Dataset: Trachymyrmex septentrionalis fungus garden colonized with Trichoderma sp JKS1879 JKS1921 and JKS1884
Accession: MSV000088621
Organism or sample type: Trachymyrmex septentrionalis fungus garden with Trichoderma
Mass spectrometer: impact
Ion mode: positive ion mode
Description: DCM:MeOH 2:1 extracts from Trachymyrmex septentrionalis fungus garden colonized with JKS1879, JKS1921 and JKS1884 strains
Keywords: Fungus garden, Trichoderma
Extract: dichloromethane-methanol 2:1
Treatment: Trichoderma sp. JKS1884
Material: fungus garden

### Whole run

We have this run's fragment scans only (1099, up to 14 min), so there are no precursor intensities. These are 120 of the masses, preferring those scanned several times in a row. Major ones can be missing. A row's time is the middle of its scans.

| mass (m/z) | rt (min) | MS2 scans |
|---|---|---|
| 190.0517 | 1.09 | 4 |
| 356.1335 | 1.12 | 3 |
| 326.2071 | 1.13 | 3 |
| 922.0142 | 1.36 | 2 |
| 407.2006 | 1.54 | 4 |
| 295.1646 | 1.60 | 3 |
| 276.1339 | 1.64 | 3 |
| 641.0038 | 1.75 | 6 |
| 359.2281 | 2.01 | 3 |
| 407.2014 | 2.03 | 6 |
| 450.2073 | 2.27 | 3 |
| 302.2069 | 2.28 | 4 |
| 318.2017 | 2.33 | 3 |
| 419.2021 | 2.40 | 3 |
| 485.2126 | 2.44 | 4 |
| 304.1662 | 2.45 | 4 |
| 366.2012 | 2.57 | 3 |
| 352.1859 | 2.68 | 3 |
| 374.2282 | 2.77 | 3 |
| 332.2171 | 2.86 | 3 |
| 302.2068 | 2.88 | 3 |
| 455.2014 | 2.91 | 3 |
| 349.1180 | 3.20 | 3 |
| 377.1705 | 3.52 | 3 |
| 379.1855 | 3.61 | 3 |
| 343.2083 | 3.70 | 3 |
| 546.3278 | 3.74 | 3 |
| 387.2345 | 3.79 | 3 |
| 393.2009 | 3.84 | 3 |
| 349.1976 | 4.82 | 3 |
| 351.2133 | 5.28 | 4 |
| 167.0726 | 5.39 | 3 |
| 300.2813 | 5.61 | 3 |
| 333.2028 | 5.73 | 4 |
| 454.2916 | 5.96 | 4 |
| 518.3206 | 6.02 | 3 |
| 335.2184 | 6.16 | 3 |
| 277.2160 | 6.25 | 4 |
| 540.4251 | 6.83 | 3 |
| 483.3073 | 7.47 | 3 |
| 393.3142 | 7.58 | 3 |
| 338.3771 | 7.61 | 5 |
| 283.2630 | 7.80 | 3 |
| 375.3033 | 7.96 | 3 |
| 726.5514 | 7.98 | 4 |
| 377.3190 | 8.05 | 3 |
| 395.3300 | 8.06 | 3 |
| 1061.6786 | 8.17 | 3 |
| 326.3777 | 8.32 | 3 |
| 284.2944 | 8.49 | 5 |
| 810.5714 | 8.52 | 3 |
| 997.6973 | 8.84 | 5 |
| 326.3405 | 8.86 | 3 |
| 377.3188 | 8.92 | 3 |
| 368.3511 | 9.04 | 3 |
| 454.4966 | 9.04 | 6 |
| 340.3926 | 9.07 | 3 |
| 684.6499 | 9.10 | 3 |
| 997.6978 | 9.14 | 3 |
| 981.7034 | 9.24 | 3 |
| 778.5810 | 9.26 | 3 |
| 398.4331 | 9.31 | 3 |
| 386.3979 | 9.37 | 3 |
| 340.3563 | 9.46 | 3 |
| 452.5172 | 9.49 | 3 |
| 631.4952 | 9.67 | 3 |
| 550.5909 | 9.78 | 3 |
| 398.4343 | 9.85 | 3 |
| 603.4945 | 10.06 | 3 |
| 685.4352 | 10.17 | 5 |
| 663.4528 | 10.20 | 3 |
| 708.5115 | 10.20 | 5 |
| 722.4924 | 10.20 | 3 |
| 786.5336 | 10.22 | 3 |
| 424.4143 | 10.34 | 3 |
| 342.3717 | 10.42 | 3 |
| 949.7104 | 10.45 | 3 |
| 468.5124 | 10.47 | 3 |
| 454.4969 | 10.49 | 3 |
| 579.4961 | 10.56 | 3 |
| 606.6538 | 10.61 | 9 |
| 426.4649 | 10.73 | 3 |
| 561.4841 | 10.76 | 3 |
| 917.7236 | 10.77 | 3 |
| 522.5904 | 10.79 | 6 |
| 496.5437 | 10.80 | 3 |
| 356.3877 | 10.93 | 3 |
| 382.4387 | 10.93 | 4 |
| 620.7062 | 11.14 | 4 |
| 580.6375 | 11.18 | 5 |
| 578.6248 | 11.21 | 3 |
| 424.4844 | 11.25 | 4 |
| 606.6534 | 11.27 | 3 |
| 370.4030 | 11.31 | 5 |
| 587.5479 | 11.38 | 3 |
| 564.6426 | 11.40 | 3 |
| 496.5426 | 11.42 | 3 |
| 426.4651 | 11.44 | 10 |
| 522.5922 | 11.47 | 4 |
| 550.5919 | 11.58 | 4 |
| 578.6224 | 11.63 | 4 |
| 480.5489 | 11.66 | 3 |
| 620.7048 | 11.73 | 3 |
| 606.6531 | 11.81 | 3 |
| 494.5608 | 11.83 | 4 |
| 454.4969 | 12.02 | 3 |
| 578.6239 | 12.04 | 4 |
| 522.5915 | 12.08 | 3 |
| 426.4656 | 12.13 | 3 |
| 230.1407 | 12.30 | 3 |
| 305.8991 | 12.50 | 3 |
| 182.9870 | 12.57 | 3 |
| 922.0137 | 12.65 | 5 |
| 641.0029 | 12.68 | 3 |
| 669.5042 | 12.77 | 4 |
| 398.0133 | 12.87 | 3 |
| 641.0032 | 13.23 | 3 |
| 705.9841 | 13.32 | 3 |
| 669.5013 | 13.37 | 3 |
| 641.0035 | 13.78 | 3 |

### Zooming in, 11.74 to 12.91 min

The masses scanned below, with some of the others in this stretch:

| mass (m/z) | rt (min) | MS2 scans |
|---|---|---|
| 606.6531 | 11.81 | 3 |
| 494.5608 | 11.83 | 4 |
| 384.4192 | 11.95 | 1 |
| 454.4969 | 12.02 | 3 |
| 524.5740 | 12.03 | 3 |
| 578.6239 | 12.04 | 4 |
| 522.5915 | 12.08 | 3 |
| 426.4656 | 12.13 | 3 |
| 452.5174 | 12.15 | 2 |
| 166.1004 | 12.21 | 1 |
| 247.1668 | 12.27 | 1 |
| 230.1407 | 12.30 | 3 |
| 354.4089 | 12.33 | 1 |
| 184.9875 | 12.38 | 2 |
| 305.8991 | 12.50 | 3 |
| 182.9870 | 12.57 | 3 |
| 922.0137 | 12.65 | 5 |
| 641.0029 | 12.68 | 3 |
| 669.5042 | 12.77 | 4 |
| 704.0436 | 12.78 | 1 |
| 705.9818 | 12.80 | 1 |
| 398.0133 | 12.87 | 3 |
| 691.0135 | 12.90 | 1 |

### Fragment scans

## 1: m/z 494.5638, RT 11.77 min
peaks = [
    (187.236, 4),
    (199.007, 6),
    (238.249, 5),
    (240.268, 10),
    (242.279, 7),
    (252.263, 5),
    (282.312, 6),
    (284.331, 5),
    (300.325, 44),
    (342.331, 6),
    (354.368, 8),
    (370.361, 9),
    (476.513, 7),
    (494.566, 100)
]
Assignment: Best ion formula, uncertain: C34H72N+.

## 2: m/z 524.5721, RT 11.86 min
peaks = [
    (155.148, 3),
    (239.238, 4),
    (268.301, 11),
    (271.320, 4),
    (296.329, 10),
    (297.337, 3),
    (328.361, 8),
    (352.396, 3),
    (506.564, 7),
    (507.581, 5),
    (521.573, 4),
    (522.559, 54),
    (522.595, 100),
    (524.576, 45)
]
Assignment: Likely inorganic or metal-containing ion.

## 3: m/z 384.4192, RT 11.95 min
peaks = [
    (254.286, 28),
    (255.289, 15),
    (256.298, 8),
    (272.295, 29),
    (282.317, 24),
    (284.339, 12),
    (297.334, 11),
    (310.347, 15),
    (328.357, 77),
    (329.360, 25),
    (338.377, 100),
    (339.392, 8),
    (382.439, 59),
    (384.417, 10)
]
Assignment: Ion formula C25H54NO+; adduct and structure open.

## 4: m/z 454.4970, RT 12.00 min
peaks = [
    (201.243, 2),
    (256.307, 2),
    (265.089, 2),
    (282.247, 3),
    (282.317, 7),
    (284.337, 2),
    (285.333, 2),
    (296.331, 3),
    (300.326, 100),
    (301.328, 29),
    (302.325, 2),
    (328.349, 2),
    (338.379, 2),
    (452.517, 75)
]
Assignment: Best ion formula, uncertain: C30H64NO+.

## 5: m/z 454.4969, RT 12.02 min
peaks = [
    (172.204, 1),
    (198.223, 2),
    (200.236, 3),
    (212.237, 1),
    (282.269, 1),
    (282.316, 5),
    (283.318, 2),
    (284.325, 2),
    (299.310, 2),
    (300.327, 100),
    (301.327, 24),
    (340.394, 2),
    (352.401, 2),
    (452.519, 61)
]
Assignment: Best ion formula, uncertain: C30H64NO+.
Assigned peaks: m/z 300.327 C19H42NO+ | m/z 282.316 C19H40N+

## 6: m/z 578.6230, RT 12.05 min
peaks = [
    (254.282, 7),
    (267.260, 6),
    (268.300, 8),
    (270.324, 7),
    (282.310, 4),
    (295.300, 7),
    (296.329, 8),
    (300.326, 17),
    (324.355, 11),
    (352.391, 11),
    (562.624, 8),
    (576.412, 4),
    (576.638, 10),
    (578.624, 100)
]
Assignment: Best ion formula, uncertain: C39H80NO+.

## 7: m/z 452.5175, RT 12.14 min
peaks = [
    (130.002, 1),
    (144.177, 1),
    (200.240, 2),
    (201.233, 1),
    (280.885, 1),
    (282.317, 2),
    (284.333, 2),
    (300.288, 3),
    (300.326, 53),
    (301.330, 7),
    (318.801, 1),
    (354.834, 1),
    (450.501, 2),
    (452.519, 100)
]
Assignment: Best ion formula, uncertain: C31H66N+.

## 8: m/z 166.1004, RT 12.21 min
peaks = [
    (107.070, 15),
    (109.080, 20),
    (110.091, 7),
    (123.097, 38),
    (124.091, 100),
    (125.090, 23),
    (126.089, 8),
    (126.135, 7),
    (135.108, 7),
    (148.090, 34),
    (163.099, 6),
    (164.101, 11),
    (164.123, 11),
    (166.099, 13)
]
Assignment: Precursor loses C2H2O to 124.091, HNCO to 123.097.

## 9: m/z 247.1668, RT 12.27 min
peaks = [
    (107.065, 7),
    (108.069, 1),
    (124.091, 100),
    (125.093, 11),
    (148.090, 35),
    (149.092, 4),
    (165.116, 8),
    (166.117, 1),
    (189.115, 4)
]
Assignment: Ion formula C12H19N6+; adduct and structure open. This ion alone may not settle the call. Some main peaks are unassigned, so the spectrum may be mixed.

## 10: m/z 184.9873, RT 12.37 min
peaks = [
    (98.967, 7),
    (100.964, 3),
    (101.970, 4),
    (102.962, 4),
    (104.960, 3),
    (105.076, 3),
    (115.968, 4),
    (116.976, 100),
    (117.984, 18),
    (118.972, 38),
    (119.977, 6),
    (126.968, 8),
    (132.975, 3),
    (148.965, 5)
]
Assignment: Likely inorganic or metal-containing ion.

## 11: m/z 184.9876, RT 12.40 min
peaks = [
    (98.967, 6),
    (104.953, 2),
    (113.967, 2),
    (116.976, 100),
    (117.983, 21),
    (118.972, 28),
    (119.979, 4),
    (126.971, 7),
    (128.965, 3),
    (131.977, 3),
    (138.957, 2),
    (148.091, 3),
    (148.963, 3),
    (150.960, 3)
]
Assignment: Likely inorganic or metal-containing ion.

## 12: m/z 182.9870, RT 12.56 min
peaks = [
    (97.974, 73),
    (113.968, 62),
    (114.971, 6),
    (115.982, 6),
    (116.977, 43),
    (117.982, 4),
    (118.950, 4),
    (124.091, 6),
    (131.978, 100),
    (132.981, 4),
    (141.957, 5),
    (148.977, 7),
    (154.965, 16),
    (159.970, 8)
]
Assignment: Likely inorganic or metal-containing ion.

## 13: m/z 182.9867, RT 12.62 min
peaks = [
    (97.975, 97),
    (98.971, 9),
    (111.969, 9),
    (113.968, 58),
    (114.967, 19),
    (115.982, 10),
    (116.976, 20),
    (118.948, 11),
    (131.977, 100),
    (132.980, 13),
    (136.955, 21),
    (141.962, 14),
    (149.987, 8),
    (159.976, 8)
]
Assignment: Likely inorganic or metal-containing ion.

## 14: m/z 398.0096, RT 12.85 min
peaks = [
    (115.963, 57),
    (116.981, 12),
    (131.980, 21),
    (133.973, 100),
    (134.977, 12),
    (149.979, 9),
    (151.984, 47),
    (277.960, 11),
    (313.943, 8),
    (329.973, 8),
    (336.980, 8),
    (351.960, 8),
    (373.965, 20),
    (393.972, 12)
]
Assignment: Likely inorganic or metal-containing ion. This scan alone may not settle the call.

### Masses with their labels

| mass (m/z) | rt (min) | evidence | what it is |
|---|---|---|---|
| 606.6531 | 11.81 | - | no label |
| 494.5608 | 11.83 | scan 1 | tentatively C34H72N+ |
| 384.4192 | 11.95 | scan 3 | probably C25H54NO+ |
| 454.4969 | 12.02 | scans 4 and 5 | tentatively C30H64NO+ |
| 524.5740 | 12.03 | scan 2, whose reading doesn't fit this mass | no label |
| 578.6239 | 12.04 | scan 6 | tentatively C39H80NO+ |
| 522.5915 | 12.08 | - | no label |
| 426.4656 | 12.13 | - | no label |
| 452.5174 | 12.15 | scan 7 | tentatively C31H66N+ |
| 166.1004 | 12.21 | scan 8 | no label |
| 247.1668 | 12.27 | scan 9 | probably C12H19N6+ (the spectrum may be mixed) |
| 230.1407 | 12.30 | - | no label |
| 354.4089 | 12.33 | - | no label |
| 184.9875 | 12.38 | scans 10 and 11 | probably an inorganic or metal-containing ion |
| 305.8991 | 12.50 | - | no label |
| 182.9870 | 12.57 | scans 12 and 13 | probably an inorganic or metal-containing ion |
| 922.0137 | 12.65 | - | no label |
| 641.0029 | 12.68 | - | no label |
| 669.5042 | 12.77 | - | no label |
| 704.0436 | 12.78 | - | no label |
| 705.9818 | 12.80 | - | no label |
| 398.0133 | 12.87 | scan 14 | probably an inorganic or metal-containing ion |
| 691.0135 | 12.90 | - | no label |